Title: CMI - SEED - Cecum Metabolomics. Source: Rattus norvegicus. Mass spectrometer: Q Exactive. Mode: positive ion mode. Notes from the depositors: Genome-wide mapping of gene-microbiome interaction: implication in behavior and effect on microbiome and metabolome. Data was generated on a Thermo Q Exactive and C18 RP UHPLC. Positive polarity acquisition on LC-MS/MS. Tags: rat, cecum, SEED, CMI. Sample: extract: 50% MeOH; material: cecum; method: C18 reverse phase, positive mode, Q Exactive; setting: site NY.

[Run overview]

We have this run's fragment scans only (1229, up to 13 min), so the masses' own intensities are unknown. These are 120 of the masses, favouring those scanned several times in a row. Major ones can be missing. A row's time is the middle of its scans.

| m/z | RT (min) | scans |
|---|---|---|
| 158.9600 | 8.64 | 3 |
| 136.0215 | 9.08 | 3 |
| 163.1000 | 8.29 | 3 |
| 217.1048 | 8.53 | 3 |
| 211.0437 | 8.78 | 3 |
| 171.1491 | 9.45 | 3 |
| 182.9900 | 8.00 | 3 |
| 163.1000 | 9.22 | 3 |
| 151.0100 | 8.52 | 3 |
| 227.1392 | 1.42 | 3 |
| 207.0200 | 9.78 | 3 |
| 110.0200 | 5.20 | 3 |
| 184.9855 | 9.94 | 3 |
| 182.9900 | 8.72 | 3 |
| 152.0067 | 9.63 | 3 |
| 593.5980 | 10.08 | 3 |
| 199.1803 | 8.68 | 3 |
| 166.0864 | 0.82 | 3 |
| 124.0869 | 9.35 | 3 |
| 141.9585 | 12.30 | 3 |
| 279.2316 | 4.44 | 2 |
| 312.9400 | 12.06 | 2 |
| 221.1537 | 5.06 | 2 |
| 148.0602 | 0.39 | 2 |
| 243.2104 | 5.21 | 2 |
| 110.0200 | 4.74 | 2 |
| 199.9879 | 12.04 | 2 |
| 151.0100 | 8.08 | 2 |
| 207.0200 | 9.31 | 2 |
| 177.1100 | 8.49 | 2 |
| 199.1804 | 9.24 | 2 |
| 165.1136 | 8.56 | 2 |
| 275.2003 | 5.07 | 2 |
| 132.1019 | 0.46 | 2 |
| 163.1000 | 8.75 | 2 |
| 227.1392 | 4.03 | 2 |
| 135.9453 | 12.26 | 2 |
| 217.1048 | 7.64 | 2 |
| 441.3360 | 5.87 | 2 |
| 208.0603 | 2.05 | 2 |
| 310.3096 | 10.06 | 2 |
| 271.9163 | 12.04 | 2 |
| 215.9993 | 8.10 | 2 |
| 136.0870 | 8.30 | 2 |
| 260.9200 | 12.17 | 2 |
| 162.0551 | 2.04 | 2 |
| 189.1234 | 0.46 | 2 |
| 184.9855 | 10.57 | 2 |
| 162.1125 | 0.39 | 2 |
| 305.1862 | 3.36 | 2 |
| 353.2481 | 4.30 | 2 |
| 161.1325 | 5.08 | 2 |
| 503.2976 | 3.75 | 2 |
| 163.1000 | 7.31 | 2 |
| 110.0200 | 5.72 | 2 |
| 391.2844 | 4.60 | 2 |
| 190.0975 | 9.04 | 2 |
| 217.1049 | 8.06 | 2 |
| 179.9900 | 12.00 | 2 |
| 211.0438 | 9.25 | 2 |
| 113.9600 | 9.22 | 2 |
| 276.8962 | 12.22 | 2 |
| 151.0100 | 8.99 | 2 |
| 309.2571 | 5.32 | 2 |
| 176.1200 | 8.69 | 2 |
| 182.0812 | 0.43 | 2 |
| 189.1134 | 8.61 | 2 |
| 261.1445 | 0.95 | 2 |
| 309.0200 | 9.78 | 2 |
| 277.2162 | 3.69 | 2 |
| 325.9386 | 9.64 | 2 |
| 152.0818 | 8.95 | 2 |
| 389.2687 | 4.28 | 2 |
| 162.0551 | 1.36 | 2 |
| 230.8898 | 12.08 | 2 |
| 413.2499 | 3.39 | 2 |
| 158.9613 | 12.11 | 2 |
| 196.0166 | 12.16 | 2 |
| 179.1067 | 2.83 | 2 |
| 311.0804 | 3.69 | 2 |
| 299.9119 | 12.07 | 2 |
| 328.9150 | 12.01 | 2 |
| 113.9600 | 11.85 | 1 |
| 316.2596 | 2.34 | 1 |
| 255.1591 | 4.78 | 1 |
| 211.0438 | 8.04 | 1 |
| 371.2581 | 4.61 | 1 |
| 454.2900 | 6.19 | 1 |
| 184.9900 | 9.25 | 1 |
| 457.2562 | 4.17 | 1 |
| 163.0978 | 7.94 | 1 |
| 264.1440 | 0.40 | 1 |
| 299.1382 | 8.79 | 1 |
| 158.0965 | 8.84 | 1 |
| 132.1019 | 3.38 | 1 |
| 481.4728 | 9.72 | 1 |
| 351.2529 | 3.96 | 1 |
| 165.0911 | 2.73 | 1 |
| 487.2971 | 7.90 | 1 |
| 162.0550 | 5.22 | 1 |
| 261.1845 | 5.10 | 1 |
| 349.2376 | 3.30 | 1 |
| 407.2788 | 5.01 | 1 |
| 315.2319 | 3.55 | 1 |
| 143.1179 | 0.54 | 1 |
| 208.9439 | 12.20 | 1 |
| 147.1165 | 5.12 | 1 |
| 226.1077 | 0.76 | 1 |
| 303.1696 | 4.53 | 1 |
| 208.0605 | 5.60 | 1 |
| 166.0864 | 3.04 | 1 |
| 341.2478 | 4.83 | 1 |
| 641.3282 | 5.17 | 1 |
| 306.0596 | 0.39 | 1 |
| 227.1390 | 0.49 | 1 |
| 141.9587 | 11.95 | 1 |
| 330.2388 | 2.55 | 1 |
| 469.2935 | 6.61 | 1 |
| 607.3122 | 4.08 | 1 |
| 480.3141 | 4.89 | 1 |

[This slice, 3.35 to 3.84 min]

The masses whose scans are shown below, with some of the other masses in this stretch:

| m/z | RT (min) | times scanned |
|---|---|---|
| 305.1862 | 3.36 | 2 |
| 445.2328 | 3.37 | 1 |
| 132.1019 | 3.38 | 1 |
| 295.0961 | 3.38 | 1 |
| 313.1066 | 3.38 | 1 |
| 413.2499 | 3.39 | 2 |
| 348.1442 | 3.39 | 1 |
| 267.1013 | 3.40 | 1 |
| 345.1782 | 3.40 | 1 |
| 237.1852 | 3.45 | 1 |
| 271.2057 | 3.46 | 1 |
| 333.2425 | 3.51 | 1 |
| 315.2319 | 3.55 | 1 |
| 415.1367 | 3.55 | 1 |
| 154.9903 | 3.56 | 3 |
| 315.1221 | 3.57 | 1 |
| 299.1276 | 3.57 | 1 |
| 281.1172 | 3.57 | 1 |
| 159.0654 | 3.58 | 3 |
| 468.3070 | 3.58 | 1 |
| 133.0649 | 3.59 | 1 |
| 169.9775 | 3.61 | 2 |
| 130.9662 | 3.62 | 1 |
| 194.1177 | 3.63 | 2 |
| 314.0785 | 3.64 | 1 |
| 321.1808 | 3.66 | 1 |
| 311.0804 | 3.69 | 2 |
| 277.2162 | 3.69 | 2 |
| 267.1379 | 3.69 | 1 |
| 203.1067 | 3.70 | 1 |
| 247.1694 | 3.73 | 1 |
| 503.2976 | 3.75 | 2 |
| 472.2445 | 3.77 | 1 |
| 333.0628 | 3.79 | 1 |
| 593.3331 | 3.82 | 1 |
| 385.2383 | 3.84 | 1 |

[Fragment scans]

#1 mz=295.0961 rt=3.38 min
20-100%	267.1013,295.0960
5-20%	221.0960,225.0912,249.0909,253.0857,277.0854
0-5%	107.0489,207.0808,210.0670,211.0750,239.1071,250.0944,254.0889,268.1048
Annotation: The ion is C18H15O4+. (p = 1.00).
Annotated peaks: 107.0489: C7H7O+; 207.0808: C15H11O+ (loss of C3H4O3); 211.0750: C14H11O2+ (loss of C4H4O2); 221.0960: C16H13O+ (loss of C2H2O3); 225.0912: C15H13O2+ (loss of C3H2O2); 239.1071: C16H15O2+ (loss of C2O2); 249.0909: C17H13O2+ (loss of CH2O2); 253.0857: C16H13O3+ (loss of C2H2O); 267.1013: C17H15O3+ (loss of CO); 277.0854: C18H13O3+ (loss of H2O); 295.0960: C18H15O4+ precursor

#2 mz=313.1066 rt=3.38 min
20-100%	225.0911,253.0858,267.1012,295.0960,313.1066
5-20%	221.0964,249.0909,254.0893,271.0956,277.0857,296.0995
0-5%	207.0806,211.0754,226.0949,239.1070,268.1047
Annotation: Ion C18H17O5+, likely [M+H]+ of C18H16O5; structure open. (p = 0.90).
Annotated peaks: 211.0754: C14H11O2+; 221.0964: C16H13O+ (loss of C2H4O4); 225.0911: C15H13O2+ (loss of C3H4O3); 239.1070: C16H15O2+ (loss of C2H2O3); 249.0909: C17H13O2+ (loss of CH2O2 + H2O); 253.0858: C16H13O3+ (loss of C2H4O2); 267.1012: C17H15O3+ (loss of CH2O2); 271.0956: C16H15O4+ (loss of C2H2O); 277.0857: C18H13O3+ (loss of 2 H2O); 295.0960: C18H15O4+ (loss of H2O); 313.1066: C18H17O5+ precursor

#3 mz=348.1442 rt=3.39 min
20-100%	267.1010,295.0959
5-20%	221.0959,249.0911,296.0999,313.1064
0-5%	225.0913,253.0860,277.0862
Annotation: The ion is C18H22NO6+. (p = 0.99).
Annotated peaks: 221.0959: C16H13O+; 225.0913: C15H13O2+; 249.0911: C17H13O2+; 253.0860: C16H13O3+; 267.1010: C17H15O3+; 295.0959: C18H15O4+ (loss of 2 H2O + NH3); 313.1064: C18H17O5+ (loss of H2O + NH3)

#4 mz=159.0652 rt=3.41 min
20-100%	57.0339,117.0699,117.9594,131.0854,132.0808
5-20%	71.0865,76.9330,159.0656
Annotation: Ion formula probably C7H11O4+. A better scan would help confirm this.

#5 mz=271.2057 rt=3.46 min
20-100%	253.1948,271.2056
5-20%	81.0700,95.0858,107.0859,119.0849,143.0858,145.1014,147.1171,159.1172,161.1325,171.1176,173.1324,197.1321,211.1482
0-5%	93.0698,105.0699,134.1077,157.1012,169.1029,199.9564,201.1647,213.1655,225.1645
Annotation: The ion is C19H27O+. (p = 1.00). Class: Steroids and steroid derivatives.
Annotated peaks: 81.0700: C6H9+; 93.0698: C7H9+; 95.0858: C7H11+; 105.0699: C8H9+; 107.0859: C8H11+; 119.0849: C9H11+; 143.0858: C11H11+; 145.1014: C11H13+; 147.1171: C11H15+; 157.1012: C12H13+; 159.1172: C12H15+; 161.1325: C12H17+; 171.1176: C13H15+; 173.1324: C13H17+ (loss of C6H10O); 197.1321: C15H17+ (loss of C4H10O); 201.1647: C15H21+ (loss of C4H6O); 211.1482: C16H19+ (loss of C3H8O); 225.1645: C17H21+ (loss of C2H6O); 253.1948: C19H25+ (loss of H2O); 271.2056: C19H27O+ precursor

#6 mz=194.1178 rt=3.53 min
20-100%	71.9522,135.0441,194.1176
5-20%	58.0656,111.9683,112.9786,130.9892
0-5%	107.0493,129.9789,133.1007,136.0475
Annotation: Ion C11H16NO2+, likely [M]+ of C11H16NO2; structure open. (p = 0.81).
Candidates for C11H16NO2 [M]+, with the chance of each: (4-carboxyphenyl)methyl-trimethylazanium, C[N+](C)(C)Cc1ccc(C(=O)O)cc1: 0.48; (3-carboxyphenyl)methyl-trimethylazanium, C[N+](C)(C)Cc1cccc(C(=O)O)c1: 0.03; other: 0.49
Annotated peaks: 58.0656: C3H8N+; 107.0493: C7H7O+ (loss of C4H9NO); 135.0441: C8H7O2+ (loss of C3H9N); 194.1176: C11H16NO2+ precursor

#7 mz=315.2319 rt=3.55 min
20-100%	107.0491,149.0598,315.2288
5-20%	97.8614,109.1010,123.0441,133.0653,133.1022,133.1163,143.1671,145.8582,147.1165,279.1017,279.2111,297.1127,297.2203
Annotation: The ion is C21H31O2+. (p = 0.98).
Annotated peaks: 107.0491: C7H7O+; 109.1010: C8H13+; 123.0441: C7H7O2+; 133.0653: C9H9O+; 133.1022: C10H13+; 147.1165: C11H15+; 149.0598: C9H9O2+; 279.2111: C21H27+ (loss of 2 H2O); 297.2203: C21H29O+ (loss of H2O); 315.2288: C21H31O2+ precursor

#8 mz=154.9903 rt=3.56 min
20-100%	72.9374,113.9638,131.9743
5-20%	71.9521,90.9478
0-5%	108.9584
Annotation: Reads as inorganic or metal-containing ion. (p = 0.80)

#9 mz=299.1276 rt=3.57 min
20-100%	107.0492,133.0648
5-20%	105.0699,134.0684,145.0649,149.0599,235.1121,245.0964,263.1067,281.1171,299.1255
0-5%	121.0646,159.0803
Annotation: [M+H]+, C18H18O4, O=C1OCC(Cc2cccc(O)c2)C1Cc1cccc(O)c1, Enterolactone [level 2]. Compound class: Lignans, neolignans and related compounds / Furanoid lignans.
Annotated peaks: 105.0699: C8H9+; 107.0492: C7H7O+ from *Cc1cccc(O)c1; 121.0646: C8H9O+; 133.0648: C9H9O+; 145.0649: C10H9O+; 149.0599: C9H9O2+; 159.0803: C11H11O+; 235.1121: C17H15O+ (loss of CH2O2 + H2O); 245.0964: C18H13O+ (loss of 3 H2O); 263.1067: C18H15O2+ (loss of 2 H2O); 281.1171: C18H17O3+ (loss of H2O); 299.1255: C18H19O4+ precursor

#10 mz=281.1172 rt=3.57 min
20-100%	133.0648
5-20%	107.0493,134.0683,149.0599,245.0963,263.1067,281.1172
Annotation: Comes out with scan 9, and together they fit one molecule, C18H18O4, as [M+H]+ there and [M+H-H2O]+ here. That would make the ion C18H17O3+.
Annotated peaks: 107.0493: C7H7O+; 133.0648: C9H9O+; 149.0599: C9H9O2+; 245.0963: C18H13O+ (loss of 2 H2O); 263.1067: C18H15O2+ (loss of H2O); 281.1172: C18H17O3+ precursor

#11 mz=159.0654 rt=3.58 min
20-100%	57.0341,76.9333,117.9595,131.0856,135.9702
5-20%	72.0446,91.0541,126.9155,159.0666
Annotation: Ion formula probably C7H11O4+. A better scan would help confirm this.

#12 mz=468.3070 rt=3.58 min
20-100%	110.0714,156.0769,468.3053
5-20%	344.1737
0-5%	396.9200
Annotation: Ion C24H42N3O6+, likely [M+H]+ of C24H41N3O6; structure open. (p = 0.96). Class: Carboxylic acids and derivatives.
Annotated peaks: 110.0714: C5H8N3+; 156.0769: C6H10N3O2+; 468.3053: C24H42N3O6+ precursor

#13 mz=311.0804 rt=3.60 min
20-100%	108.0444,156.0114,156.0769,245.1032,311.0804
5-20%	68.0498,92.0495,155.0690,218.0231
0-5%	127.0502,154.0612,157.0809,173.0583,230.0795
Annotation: Neutral formula C12H14N4O4S ([M+H]+); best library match Sulfadimethoxine, SMILES COc1cc(NS(=O)(=O)c2ccc(N)cc2)nc(OC)n1. Ambiguous: Sulfadoxine (COc1ncnc(NS(=O)(=O)c2ccc(N)cc2)c1OC) fits too. Belongs to Benzenoids / Benzene and substituted derivatives.
Annotated peaks: 92.0495: C6H6N+; 108.0444: C6H6NO+; 127.0502: C5H7N2O2+; 154.0612: C6H8N3O2+; 156.0114: C6H6NO2S+; 156.0769: C6H10N3O2+; 218.0231: C6H8N3O4S+ (loss of C6H7N); 245.1032: C12H13N4O2+ (loss of H2O2S); 311.0804: C12H15N4O4S+ precursor

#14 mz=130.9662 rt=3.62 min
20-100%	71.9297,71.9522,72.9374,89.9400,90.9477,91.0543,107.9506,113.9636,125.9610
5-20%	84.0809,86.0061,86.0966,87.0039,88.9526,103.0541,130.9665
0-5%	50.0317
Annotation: Reads as inorganic or metal-containing ion. (p = 0.80)

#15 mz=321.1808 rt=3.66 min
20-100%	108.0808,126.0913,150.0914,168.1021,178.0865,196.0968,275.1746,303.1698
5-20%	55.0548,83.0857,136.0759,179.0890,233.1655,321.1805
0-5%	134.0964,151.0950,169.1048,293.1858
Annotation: Ion C17H25N2O4+, likely [M+H]+ of C17H24N2O4; structure open. (p = 0.92).
Annotated peaks: 55.0548: C4H7+; 83.0857: C6H11+; 108.0808: C7H10N+; 126.0913: C7H12NO+; 134.0964: C9H12N+; 136.0759: C8H10NO+; 150.0914: C9H12NO+; 168.1021: C9H14NO2+; 178.0865: C10H12NO2+; 196.0968: C10H14NO3+; 233.1655: C14H21N2O+ (loss of C3H4O3); 275.1746: C16H23N2O2+ (loss of CH2O2); 293.1858: C16H25N2O3+ (loss of CO); 303.1698: C17H23N2O3+ (loss of H2O); 321.1805: C17H25N2O4+ precursor

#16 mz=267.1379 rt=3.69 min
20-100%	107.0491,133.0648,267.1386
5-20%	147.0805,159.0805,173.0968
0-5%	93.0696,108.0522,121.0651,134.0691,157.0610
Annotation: The ion is C18H19O2+. (p = 1.00).
Annotated peaks: 107.0491: C7H7O+; 121.0651: C8H9O+; 133.0648: C9H9O+; 147.0805: C10H11O+; 159.0805: C11H11O+; 173.0968: C12H13O+ (loss of C6H6O); 267.1386: C18H19O2+ precursor

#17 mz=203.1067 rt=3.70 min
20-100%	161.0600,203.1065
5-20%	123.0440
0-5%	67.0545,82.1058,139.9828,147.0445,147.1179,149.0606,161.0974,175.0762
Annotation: The ion is C13H15O2+. (p = 0.99).
Candidates for C13H16O3 [M+H-H2O]+, with the chance of each: spiro[3,4-dihydrochromene-2,1'-cyclopentane]-4,7-diol, Oc1ccc2c(c1)OC1(CCCC1)CC2O: 0.10; other: 0.90
Annotated peaks: 67.0545: C5H7+; 123.0440: C7H7O2+ (loss of C6H8); 147.0445: C9H7O2+ (loss of C4H8); 149.0606: C9H9O2+ (loss of C4H6); 161.0600: C10H9O2+ (loss of C3H6); 175.0762: C11H11O2+ (loss of C2H4); 203.1065: C13H15O2+ precursor

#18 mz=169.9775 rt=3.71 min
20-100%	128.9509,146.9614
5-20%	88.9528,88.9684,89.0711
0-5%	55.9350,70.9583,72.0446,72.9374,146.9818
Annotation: Reads as inorganic or metal-containing ion. (p = 0.80)

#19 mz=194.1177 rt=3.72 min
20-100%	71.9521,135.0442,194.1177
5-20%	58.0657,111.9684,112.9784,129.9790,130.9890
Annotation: Ion C11H16NO2+, likely [M]+ of C11H16NO2; structure open. (p = 0.81).
Candidates for C11H16NO2 [M]+, with the chance of each: (4-carboxyphenyl)methyl-trimethylazanium, C[N+](C)(C)Cc1ccc(C(=O)O)cc1: 0.48; (3-carboxyphenyl)methyl-trimethylazanium, C[N+](C)(C)Cc1cccc(C(=O)O)c1: 0.03; other: 0.49
Annotated peaks: 58.0657: C3H8N+; 135.0442: C8H7O2+ (loss of C3H9N); 194.1177: C11H16NO2+ precursor

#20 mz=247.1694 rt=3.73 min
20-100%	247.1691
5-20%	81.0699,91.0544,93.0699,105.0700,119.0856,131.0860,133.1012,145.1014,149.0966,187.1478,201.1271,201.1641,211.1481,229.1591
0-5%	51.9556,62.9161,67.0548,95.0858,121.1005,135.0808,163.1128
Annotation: The ion is C16H23O2+. (p = 1.00).
Annotated peaks: 67.0548: C5H7+; 81.0699: C6H9+; 91.0544: C7H7+; 93.0699: C7H9+; 95.0858: C7H11+; 105.0700: C8H9+; 119.0856: C9H11+; 121.1005: C9H13+; 131.0860: C10H11+; 133.1012: C10H13+; 135.0808: C9H11O+; 145.1014: C11H13+; 149.0966: C10H13O+ (loss of C6H10O); 187.1478: C14H19+ (loss of C2H4O2); 201.1271: C14H17O+ (loss of C2H6O); 201.1641: C15H21+ (loss of CH2O2); 211.1481: C16H19+ (loss of 2 H2O); 229.1591: C16H21O+ (loss of H2O); 247.1691: C16H23O2+ precursor

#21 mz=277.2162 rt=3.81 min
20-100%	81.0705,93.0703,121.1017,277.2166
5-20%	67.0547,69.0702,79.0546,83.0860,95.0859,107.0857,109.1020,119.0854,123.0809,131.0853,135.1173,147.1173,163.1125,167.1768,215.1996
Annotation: The ion is C18H29O2+. (p = 1.00). Class: Fatty Acyls.
Annotated peaks: 67.0547: C5H7+; 69.0702: C5H9+; 79.0546: C6H7+; 81.0705: C6H9+; 83.0860: C6H11+; 93.0703: C7H9+; 95.0859: C7H11+; 107.0857: C8H11+; 109.1020: C8H13+; 119.0854: C9H11+; 121.1017: C9H13+; 123.0809: C8H11O+; 131.0853: C10H11+; 135.1173: C10H15+; 147.1173: C11H15+; 163.1125: C11H15O+; 277.2166: C18H29O2+ precursor

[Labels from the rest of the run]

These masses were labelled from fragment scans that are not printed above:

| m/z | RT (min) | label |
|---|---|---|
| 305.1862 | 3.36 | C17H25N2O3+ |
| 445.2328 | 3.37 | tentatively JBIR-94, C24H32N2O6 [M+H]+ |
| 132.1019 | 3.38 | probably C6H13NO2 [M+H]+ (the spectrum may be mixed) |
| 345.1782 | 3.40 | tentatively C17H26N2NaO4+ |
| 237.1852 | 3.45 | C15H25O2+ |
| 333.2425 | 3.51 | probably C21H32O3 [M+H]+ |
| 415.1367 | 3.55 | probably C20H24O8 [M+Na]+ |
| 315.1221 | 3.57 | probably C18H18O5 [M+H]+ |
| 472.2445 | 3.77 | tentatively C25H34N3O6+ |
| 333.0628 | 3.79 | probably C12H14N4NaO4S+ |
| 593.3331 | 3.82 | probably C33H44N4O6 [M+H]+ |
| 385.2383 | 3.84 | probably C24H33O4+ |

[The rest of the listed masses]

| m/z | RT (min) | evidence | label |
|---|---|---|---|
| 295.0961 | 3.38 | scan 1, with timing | probably [M+H-H2O]+ of the molecule that gives 313.1066 (C18H16O5) |
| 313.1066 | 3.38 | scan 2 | probably C18H16O5 [M+H]+ |
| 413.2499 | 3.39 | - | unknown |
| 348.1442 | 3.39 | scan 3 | C18H22NO6+ |
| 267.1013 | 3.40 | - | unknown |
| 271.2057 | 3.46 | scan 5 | C19H27O+ |
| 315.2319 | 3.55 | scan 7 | C21H31O2+ |
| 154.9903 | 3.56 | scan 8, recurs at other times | probably an inorganic or metal-containing ion (perhaps background, or a peak's tail) |
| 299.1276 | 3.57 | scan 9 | putatively Enterolactone, C18H18O4 [M+H]+ |
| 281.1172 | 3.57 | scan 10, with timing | probably [M+H-H2O]+ of the molecule that gives 299.1276 (putatively Enterolactone) |
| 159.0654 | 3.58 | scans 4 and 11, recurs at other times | tentatively C7H11O4+ (perhaps background, or a peak's tail) |
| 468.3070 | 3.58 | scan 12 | probably C24H41N3O6 [M+H]+ |
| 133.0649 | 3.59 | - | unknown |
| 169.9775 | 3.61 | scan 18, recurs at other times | probably an inorganic or metal-containing ion (perhaps background, or a peak's tail) |
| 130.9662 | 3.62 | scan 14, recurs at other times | probably an inorganic or metal-containing ion (perhaps background, or a peak's tail) |
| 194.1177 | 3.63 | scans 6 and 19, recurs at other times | probably C11H16NO2 [M]+ (perhaps background, or a peak's tail) |
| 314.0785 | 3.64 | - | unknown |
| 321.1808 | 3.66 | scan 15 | probably C17H24N2O4 [M+H]+ |
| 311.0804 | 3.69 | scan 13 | putatively Sulfadimethoxine or an isomer, C12H14N4O4S [M+H]+, often an added standard |
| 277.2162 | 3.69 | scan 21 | C18H29O2+ |
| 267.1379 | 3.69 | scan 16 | C18H19O2+ |
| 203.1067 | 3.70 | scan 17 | C13H15O2+ |
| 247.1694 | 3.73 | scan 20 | C16H23O2+ |
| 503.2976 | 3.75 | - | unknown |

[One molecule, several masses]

- At 3.38 min, 2 masses probably come from one molecule, C18H16O5: 313.1066 [M+H]+ and 295.0961 [M+H-H2O]+.
- At 3.57 min, 2 masses probably come from one molecule, putatively Enterolactone (C18H18O4): 299.1276 [M+H]+ and 281.1172 [M+H-H2O]+.